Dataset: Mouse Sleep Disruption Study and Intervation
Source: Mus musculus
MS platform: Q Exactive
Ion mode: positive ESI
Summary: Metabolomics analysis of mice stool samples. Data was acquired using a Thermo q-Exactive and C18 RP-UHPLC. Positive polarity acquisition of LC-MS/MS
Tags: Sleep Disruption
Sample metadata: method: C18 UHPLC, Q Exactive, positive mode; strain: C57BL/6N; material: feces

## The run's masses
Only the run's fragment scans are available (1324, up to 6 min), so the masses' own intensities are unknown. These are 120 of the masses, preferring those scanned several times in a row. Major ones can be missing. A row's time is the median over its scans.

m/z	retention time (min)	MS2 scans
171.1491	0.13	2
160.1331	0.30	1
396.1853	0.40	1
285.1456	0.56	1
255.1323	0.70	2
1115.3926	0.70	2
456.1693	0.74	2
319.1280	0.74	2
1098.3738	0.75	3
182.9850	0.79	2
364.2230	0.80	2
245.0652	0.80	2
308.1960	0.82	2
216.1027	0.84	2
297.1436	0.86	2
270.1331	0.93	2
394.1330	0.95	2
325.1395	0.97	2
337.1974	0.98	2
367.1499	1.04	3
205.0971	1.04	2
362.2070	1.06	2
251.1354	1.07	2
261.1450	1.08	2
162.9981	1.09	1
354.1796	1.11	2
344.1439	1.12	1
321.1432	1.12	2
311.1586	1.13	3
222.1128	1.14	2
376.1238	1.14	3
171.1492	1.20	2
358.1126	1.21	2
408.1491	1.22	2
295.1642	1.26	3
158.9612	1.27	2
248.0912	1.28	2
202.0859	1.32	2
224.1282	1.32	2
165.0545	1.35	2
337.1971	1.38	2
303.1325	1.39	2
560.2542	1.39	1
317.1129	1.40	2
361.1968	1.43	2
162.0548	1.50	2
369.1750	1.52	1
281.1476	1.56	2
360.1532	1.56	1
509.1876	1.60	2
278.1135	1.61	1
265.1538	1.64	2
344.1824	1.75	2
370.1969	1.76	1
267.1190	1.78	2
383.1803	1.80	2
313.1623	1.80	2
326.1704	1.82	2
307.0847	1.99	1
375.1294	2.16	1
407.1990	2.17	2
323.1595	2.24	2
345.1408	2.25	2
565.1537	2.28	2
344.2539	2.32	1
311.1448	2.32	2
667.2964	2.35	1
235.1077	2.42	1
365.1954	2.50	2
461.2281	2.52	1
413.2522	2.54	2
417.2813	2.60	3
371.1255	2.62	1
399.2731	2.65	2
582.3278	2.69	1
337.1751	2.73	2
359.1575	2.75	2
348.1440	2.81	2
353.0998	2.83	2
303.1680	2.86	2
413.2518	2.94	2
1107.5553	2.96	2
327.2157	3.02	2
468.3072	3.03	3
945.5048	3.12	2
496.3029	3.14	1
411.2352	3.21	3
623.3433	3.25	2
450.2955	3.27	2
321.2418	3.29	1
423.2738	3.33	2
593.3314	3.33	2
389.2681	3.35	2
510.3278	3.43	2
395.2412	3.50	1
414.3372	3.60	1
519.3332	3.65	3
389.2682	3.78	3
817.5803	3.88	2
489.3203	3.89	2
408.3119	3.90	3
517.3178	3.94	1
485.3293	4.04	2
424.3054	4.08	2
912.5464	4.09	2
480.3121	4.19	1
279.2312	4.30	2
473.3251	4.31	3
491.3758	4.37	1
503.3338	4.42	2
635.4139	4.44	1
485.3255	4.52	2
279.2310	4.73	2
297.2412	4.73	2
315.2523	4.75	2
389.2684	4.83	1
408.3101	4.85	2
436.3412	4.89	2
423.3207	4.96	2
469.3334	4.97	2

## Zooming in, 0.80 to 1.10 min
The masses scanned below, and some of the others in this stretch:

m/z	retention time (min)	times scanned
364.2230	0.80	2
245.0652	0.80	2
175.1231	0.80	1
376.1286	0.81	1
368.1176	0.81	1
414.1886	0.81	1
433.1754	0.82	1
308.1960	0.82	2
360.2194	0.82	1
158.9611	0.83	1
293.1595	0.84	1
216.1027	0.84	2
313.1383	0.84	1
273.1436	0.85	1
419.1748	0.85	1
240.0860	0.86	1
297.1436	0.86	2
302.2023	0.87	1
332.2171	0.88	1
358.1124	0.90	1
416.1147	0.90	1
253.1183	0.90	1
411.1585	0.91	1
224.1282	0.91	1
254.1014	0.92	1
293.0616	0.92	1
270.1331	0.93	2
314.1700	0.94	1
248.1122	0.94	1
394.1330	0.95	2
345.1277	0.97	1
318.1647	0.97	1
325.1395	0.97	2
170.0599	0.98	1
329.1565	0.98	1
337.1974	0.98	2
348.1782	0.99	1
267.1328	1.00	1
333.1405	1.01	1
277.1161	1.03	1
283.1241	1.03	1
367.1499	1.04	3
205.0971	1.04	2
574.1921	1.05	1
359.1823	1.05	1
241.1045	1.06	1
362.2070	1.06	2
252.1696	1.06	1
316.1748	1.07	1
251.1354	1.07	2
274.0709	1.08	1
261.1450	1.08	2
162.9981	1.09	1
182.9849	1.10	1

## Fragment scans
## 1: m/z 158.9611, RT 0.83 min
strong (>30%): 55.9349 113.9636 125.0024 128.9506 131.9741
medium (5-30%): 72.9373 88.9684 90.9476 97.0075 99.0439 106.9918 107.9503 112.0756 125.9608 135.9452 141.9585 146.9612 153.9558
Likely inorganic or metal-containing ion.

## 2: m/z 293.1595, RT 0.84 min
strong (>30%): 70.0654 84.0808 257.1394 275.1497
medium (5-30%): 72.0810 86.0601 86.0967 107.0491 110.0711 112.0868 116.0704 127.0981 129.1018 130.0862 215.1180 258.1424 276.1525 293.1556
Precursor loses H2O to 275.1497, 2 H2O to 257.1394. Formula candidates: C14H21N4O3+ 0.81. If right, neutral C14H20N4O3, [M+H]+. If C14H21N4O3+: assigned ions: 275.1497 C14H19N4O2+, 257.1394 C14H17N4O+, 215.1180 C13H15N2O+, 130.0862 C6H12NO2+, 129.1018 C6H13N2O+, 127.0981 C5H11N4+, 116.0704 C5H10NO2+, 112.0868 C5H10N3+, 110.0711 C5H8N3+, 107.0491 C7H7O+, 86.0967 C5H12N+, 86.0601 C4H8NO+, 84.0808 C5H10N+, 72.0810 C4H10N+, 70.0654 C4H8N+.

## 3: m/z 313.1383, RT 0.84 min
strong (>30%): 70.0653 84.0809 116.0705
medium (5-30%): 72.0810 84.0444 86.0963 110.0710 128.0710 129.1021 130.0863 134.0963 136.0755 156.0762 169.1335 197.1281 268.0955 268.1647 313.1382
Best ion formula, uncertain: C14H21N2O6+.
Fragment ions: 313.1382: precursor; 268.0955: C13H16O6+•; 197.1281: C10H17N2O2+; 169.1335: C9H17N2O+; 136.0755: C8H10NO+; 134.0963: C9H12N+; 130.0863: C6H12NO2+; 129.1021: C6H13N2O+; 128.0710: C6H10NO2+; 116.0705: C5H10NO2+; 86.0963: C5H12N+; 84.0809: C5H10N+; 84.0444: C4H6NO+; 72.0810: C4H10N+; 70.0653: C4H8N+

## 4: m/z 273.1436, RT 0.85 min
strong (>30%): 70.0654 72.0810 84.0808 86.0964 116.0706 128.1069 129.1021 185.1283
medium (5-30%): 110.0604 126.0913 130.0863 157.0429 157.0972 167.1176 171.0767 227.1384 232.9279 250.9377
Likely formula C12H20N2O5 ([M+H]+, ion C12H21N2O5+).
Fragment ions: 227.1384: C11H19N2O3+ loss of CH2O2; 185.1283: C9H17N2O2+ loss of C3H4O3; 171.0767: C7H11N2O3+; 167.1176: C9H15N2O+; 157.0972: C7H13N2O2+; 130.0863: C6H12NO2+; 129.1021: C6H13N2O+; 128.1069: C7H14NO+; 126.0913: C7H12NO+; 116.0706: C5H10NO2+; 110.0604: C6H8NO+; 86.0964: C5H12N+; 84.0808: C5H10N+; 72.0810: C4H10N+; 70.0654: C4H8N+
Possible structures for C12H20N2O5 [M+H]+ (probability): 21% NC(CCCCC(=O)O)C(=O)N1CCCC1C(=O)O; 79% something else

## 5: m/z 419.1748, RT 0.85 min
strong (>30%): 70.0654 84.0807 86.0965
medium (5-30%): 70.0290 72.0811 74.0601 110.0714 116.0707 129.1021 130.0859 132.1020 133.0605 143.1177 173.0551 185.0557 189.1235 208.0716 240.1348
Small ions: 173.0551 C6H9N2O4+, 116.0707 C5H10NO2+, 86.0965 C5H12N+, 84.0807 C5H10N+, 74.0601 C3H8NO+, 72.0811 C4H10N+, 70.0654 C4H8N+, 70.0290 C3H4NO+. Formula candidates: C20H27N4O4S+ 0.20.

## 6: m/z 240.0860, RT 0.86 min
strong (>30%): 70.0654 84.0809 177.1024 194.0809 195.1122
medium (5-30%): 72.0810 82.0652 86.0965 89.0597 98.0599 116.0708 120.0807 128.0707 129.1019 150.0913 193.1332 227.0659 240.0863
Best ion formula, uncertain: C11H14NO5+.
Fragment ions: 240.0863: precursor; 194.0809: C10H12NO3+ loss of CH2O2; 150.0913: C9H12NO+ loss of C2H2O4; 128.0707: C6H10NO2+; 120.0807: C8H10N+; 116.0708: C5H10NO2+; 98.0599: C5H8NO+; 89.0597: C4H9O2+; 84.0809: C5H10N+; 82.0652: C5H8N+; 72.0810: C4H10N+; 70.0654: C4H8N+

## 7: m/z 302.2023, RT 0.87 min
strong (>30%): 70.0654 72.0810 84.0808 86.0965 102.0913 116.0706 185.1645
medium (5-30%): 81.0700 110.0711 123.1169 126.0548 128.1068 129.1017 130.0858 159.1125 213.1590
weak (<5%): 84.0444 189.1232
Small ions: 86.0965 C5H12N+, 84.0808 C5H10N+, 81.0700 C6H9+, 72.0810 C4H10N+, 70.0654 C4H8N+.

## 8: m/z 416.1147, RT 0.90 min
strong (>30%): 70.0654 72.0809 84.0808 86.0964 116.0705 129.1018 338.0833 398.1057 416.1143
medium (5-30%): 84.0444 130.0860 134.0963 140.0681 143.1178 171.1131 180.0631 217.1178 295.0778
Likely formula C15H23NO11 ([M+Na]+, ion C15H23NNaO11+). Another ion of the same compound would help confirm this.
Fragment ions: 416.1143: precursor; 398.1057: C15H21NNaO10+ loss of H2O; 338.0833: C13H17NNaO8+ loss of C2H6O3; 295.0778: C12H16NaO7+; 180.0631: C7H11NNaO3+; 140.0681: C5H11NNaO2+; 134.0963: C9H12N+; 130.0860: C6H12NO2+; 116.0705: C5H10NO2+; 86.0964: C5H12N+; 84.0808: C5H10N+; 84.0444: C4H6NO+; 72.0809: C4H10N+; 70.0654: C4H8N+

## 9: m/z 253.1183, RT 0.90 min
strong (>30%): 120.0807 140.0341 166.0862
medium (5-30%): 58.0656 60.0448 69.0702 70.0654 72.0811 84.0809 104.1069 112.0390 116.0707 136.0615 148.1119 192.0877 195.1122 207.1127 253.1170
Tentatively Ser-phe, NC(CO)C(=O)NC(Cc1ccccc1)C(=O)O or a related isomer (C12H16N2O4, [M+H]+). Class: Carboxylic acids and derivatives.
Fragment ions: 253.1170: precursor; 207.1127: C11H15N2O2+ loss of CH2O2; 195.1122: C10H15N2O2+ loss of C2H2O2; 166.0862: C9H12NO2+ loss of C3H5NO2; 148.1119: C10H14N+; 140.0341: C6H6NO3+; 120.0807: C8H10N+; 116.0707: C5H10NO2+; 112.0390: C5H6NO2+; 84.0809: C5H10N+; 72.0811: C4H10N+; 70.0654: C4H8N+; 69.0702: C5H9+; 60.0448: C2H6NO+; 58.0656: C3H8N+

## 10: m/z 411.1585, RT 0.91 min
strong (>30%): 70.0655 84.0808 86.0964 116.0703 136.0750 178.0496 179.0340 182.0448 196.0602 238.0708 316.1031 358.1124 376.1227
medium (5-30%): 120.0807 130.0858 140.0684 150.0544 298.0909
Elutes with scan 8, and the two masses fit one molecule, C15H23NO11, as [M+Na]+ there and [M+NH4]+ here. Tentatively CC(=O)NC1C(O)CC(O)(C(=O)O)OC1C(OC(C)=O)C(O)COC(C)=O or a related isomer (C15H23NO11, [M+NH4]+).
Fragment ions: 376.1227: C15H22NO10+ loss of H2O + NH3; 358.1124: C15H20NO9+ loss of 2 H2O + NH3; 316.1031: C13H18NO8+; 298.0909: C13H16NO7+; 196.0602: C9H10NO4+; 182.0448: C8H8NO4+; 179.0340: C9H7O4+; 178.0496: C9H8NO3+; 150.0544: C8H8NO2+; 136.0750: C8H10NO+; 130.0858: C6H12NO2+; 120.0807: C8H10N+; 116.0703: C5H10NO2+; 86.0964: C5H12N+; 84.0808: C5H10N+; 70.0655: C4H8N+
Possible structures for C15H23NO11 [M+NH4]+ (probability): 19% CC(=O)NC1C(O)CC(O)(C(=O)O)OC1C(OC(C)=O)C(O)COC(C)=O; 7% CC(=O)NC1C(O)CC(O)(C(=O)O)OC1C(O)C(COC(C)=O)OC(C)=O; 6% CC(=O)NC(C(O)CC(=O)C(=O)O)C(O)C(OC(C)=O)C(O)COC(C)=O; 68% something else

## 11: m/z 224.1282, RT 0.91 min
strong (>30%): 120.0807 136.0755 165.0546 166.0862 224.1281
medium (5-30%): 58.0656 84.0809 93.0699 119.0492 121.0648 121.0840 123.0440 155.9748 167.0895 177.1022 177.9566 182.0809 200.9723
The ion is C12H18NO3+.
Fragment ions: 224.1281: precursor; 182.0809: C9H12NO3+ loss of C3H6; 166.0862: C9H12NO2+ loss of C3H6O; 165.0546: C9H9O3+ loss of C3H9N; 136.0755: C8H10NO+ loss of C4H8O2; 123.0440: C7H7O2+; 121.0648: C8H9O+; 120.0807: C8H10N+; 119.0492: C8H7O+; 93.0699: C7H9+; 84.0809: C5H10N+; 58.0656: C3H8N+

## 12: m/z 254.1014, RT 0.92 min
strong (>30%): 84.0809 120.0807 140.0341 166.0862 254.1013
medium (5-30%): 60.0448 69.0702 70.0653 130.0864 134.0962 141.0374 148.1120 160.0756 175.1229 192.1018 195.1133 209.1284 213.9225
Likely formula C12H15NO5 ([M+H]+, ion C12H16NO5+).
Fragment ions: 254.1013: precursor; 192.1018: C11H14NO2+ loss of CH2O3; 166.0862: C9H12NO2+ loss of C3H4O3; 160.0756: C10H10NO+ loss of C2H6O4; 148.1120: C10H14N+; 140.0341: C6H6NO3+; 134.0962: C9H12N+; 130.0864: C6H12NO2+; 120.0807: C8H10N+; 84.0809: C5H10N+; 70.0653: C4H8N+; 69.0702: C5H9+; 60.0448: C2H6NO+

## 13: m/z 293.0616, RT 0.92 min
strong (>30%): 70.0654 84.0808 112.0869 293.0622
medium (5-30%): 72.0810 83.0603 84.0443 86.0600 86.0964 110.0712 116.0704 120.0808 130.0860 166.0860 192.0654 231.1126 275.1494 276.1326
Small ions: 86.0964 C5H12N+, 86.0600 C4H8NO+, 84.0808 C5H10N+, 84.0443 C4H6NO+, 83.0603 C4H7N2+, 72.0810 C4H10N+, 70.0654 C4H8N+.

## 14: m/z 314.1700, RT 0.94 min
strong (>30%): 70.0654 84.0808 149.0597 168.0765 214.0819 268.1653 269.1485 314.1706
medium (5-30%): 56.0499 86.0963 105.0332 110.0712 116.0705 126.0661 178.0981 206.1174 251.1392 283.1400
Best ion formula, uncertain: C14H24N3O5+. Another ion of the same compound would help confirm this.
Fragment ions: 314.1706: precursor; 269.1485: C13H21N2O4+ loss of CH3NO; 268.1653: C13H22N3O3+ loss of CH2O2; 251.1392: C13H19N2O3+ loss of CH5NO2; 214.0819: C8H12N3O4+; 206.1174: C12H16NO2+; 178.0981: C9H12N3O+; 168.0765: C7H10N3O2+; 149.0597: C9H9O2+; 126.0661: C5H8N3O+; 116.0705: C5H10NO2+; 110.0712: C5H8N3+; 105.0332: C7H5O+; 86.0963: C5H12N+; 84.0808: C5H10N+; 70.0654: C4H8N+; 56.0499: C3H6N+

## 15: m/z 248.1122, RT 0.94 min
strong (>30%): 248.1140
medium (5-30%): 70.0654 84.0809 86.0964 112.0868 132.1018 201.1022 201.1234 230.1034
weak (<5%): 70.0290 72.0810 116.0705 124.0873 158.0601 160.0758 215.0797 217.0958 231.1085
Precursor loses C5H8O4 to 116.0705. Small ions: 116.0705 C5H10NO2+, 86.0964 C5H12N+, 84.0809 C5H10N+, 72.0810 C4H10N+, 70.0654 C4H8N+, 70.0290 C3H4NO+.

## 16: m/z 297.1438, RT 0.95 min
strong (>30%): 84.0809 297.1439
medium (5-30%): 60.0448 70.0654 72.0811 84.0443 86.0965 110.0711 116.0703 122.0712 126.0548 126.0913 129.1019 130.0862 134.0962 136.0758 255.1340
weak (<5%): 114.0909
Likely formula C14H20N2O5 ([M+H]+, ion C14H21N2O5+).
Fragment ions: 297.1439: precursor; 255.1340: C12H19N2O4+ loss of C2H2O; 136.0758: C8H10NO+; 134.0962: C9H12N+; 130.0862: C6H12NO2+; 129.1019: C6H13N2O+; 126.0913: C7H12NO+; 126.0548: C6H8NO2+; 116.0703: C5H10NO2+; 114.0909: C6H12NO+; 86.0965: C5H12N+; 84.0809: C5H10N+; 84.0443: C4H6NO+; 72.0811: C4H10N+; 70.0654: C4H8N+; 60.0448: C2H6NO+
Possible structures (probability): 6% CC(=O)NC(CCCCn1cc(O)c(=O)cc1C)C(=O)O as [M+H]+ (in silico); 4% CC(=O)NC(CCCCn1ccc(=O)c(O)c1C)C(=O)O as [M+H]+ (in silico); 4% CC(=O)NC(CCCC[n+]1cc(O)cc(CO)c1)C(=O)O as [M]+; 86% something else

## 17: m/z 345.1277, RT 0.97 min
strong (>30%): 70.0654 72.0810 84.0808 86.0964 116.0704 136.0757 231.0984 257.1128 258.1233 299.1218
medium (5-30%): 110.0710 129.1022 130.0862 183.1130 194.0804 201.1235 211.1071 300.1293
Precursor loses CH2O2 to 299.1218. Formula candidates: C14H21N2O8+ 0.78. If right, neutral C14H20N2O8, [M+H]+. If C14H21N2O8+: fragments: 299.1218 C13H19N2O6+, 257.1128 C11H17N2O5+, 231.0984 C9H15N2O5+, 211.1071 C10H15N2O3+, 201.1235 C9H17N2O3+, 194.0804 C10H12NO3+, 183.1130 C9H15N2O2+, 136.0757 C8H10NO+, 130.0862 C6H12NO2+, 129.1022 C6H13N2O+, 116.0704 C5H10NO2+, 86.0964 C5H12N+, 84.0808 C5H10N+, 72.0810 C4H10N+, 70.0654 C4H8N+.

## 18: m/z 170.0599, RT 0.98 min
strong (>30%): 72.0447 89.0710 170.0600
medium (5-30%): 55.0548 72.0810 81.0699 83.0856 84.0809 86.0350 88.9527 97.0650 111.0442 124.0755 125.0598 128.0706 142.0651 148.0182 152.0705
Best ion formula, uncertain: C11H8NO+. May be an in-source fragment. Some main peaks are unassigned, so the spectrum may be mixed.

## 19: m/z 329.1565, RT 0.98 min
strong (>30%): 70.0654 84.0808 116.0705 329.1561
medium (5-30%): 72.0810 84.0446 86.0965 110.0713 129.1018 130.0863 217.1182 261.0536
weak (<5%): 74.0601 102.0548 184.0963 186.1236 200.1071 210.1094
Small ions: 116.0705 C5H10NO2+, 102.0548 C4H8NO2+, 86.0965 C5H12N+, 84.0808 C5H10N+, 84.0446 C4H6NO+, 74.0601 C3H8NO+, 72.0810 C4H10N+, 70.0654 C4H8N+.

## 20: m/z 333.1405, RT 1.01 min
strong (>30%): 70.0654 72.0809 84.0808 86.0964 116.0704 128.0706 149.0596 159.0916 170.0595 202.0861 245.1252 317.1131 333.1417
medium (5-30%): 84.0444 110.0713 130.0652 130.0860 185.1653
Best ion formula, uncertain: C15H22N2NaO5+. Another ion of the same compound would help confirm this.
Fragment ions: 333.1417: precursor; 245.1252: C12H18N2NaO2+ loss of C3H4O3; 202.0861: C12H12NO2+; 170.0595: C11H8NO+; 159.0916: C10H11N2+; 149.0596: C9H9O2+; 130.0860: C6H12NO2+; 130.0652: C9H8N+; 128.0706: C6H10NO2+; 116.0704: C5H10NO2+; 86.0964: C5H12N+; 84.0808: C5H10N+; 84.0444: C4H6NO+; 72.0809: C4H10N+; 70.0654: C4H8N+

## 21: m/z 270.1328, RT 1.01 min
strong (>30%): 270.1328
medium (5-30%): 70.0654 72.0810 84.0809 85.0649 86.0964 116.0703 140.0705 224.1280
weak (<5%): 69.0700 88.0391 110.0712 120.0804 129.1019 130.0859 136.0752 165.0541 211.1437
Likely formula C13H19NO5 ([M+H]+, ion C13H20NO5+). This scan alone may not settle the call.
Fragment ions: 270.1328: precursor; 224.1280: C12H18NO3+ loss of CH2O2; 165.0541: C9H9O3+; 140.0705: C7H10NO2+; 136.0752: C8H10NO+; 130.0859: C6H12NO2+; 120.0804: C8H10N+; 116.0703: C5H10NO2+; 88.0391: C3H6NO2+; 86.0964: C5H12N+; 85.0649: C5H9O+; 84.0809: C5H10N+; 72.0810: C4H10N+; 70.0654: C4H8N+; 69.0700: C5H9+

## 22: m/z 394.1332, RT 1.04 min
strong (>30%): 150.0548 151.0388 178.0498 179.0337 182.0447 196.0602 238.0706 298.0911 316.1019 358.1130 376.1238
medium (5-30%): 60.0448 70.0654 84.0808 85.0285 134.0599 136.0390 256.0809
Elutes with scan 10, and the two masses fit one molecule, C15H23NO11, as [M+NH4]+ there and [M+H]+ here. That would make the ion C15H24NO11+.
Fragment ions: 376.1238: C15H22NO10+ loss of H2O; 358.1130: C15H20NO9+ loss of 2 H2O; 316.1019: C13H18NO8+ loss of C2H6O3; 298.0911: C13H16NO7+; 256.0809: C11H14NO6+; 196.0602: C9H10NO4+; 182.0447: C8H8NO4+; 179.0337: C9H7O4+; 178.0498: C9H8NO3+; 151.0388: C8H7O3+; 150.0548: C8H8NO2+; 136.0390: C7H6NO2+; 134.0599: C8H8NO+; 85.0285: C4H5O2+; 84.0808: C5H10N+; 70.0654: C4H8N+; 60.0448: C2H6NO+
Possible structures for C15H23NO11 [M+H]+ (probability): 24% CC(=O)NC1C(O)CC(O)(C(=O)O)OC1C(OC(C)=O)C(O)COC(C)=O; 7% CC(=O)NC1C(O)CC(O)(C(=O)O)OC1C(O)C(COC(C)=O)OC(C)=O; 4% CC(=O)NC(C(O)CC(=O)C(=O)O)C(O)C(OC(C)=O)C(O)COC(C)=O; 65% something else

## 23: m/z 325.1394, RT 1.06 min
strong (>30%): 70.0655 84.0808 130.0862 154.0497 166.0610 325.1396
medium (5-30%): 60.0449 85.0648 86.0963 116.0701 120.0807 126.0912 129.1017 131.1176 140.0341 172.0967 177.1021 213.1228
Small ions: 140.0341 C6H6NO3+, 120.0807 C8H10N+, 116.0701 C5H10NO2+, 86.0963 C5H12N+, 84.0808 C5H10N+, 70.0655 C4H8N+, 60.0449 C2H6NO+.

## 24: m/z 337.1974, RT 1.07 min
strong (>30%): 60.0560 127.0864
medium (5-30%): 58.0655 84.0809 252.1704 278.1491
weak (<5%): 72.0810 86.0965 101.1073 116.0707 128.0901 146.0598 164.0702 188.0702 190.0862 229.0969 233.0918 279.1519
Small ions: 84.0809 C5H10N+, 58.0655 C3H8N+.

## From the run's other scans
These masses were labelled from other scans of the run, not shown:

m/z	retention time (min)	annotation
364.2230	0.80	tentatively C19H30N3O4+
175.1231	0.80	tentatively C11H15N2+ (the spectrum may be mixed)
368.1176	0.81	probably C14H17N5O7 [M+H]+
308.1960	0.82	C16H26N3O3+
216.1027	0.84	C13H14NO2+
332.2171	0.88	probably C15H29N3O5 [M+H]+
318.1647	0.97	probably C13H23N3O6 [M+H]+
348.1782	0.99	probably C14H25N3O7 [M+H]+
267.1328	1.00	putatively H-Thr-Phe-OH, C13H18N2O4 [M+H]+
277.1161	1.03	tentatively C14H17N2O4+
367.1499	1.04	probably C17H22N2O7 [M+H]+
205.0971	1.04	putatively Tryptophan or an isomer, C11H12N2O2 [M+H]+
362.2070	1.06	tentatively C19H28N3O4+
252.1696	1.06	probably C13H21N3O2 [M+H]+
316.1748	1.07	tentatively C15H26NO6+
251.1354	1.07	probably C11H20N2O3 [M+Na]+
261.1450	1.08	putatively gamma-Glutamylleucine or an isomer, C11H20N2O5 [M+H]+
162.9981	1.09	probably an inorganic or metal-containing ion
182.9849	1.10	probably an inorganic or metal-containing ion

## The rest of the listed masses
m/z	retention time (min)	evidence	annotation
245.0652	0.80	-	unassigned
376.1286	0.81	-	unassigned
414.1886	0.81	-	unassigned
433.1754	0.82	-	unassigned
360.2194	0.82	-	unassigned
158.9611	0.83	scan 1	probably an inorganic or metal-containing ion
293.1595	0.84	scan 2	unassigned
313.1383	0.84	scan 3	tentatively C14H21N2O6+
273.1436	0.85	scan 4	probably C12H20N2O5 [M+H]+
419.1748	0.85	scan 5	unassigned
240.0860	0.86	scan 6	tentatively C11H14NO5+
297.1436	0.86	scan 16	probably C14H20N2O5 [M+H]+
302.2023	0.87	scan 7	unassigned
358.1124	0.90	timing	probably [M+H-2H2O]+ of the molecule that gives 411.1585 (C15H23NO11)
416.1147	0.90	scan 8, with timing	probably [M+Na]+ of the molecule that gives 411.1585 (C15H23NO11)
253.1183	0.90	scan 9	tentatively Ser-phe or an isomer, C12H16N2O4 [M+H]+
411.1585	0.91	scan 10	tentatively CC(=O)NC1C(O)CC(O)(C(=O)O)OC1C(OC(C)=O)C(O)COC(C)=O or an isomer, C15H23NO11 [M+NH4]+
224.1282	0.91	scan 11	C12H18NO3+
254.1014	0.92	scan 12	probably C12H15NO5 [M+H]+
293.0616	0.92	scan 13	unassigned
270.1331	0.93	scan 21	probably C13H19NO5 [M+H]+
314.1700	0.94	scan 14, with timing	probably [M+NH4]+ of the molecule that gives 297.1436 (C14H20N2O5)
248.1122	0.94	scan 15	unassigned
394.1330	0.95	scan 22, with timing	probably [M+H]+ of the molecule that gives 411.1585 (C15H23NO11)
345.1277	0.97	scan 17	unassigned
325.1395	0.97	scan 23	unassigned
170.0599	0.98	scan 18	tentatively C11H8NO+ (the spectrum may be mixed)
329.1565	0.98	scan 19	unassigned
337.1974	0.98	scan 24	unassigned
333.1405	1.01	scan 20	tentatively C15H22N2NaO5+
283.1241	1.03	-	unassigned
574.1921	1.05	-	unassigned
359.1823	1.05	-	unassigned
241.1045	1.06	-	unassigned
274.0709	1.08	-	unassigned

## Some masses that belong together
- At 0.86 min, 2 masses probably come from one molecule, C14H20N2O5: 297.1436 [M+H]+ and 314.1700 [M+NH4]+.
- At 0.91 min, 4 masses probably come from one molecule, tentatively CC(=O)NC1C(O)CC(O)(C(=O)O)OC1C(OC(C)=O)C(O)COC(C)=O or an isomer (C15H23NO11): 411.1585 [M+NH4]+, 394.1330 [M+H]+, 416.1147 [M+Na]+ and 358.1124 [M+H-2H2O]+.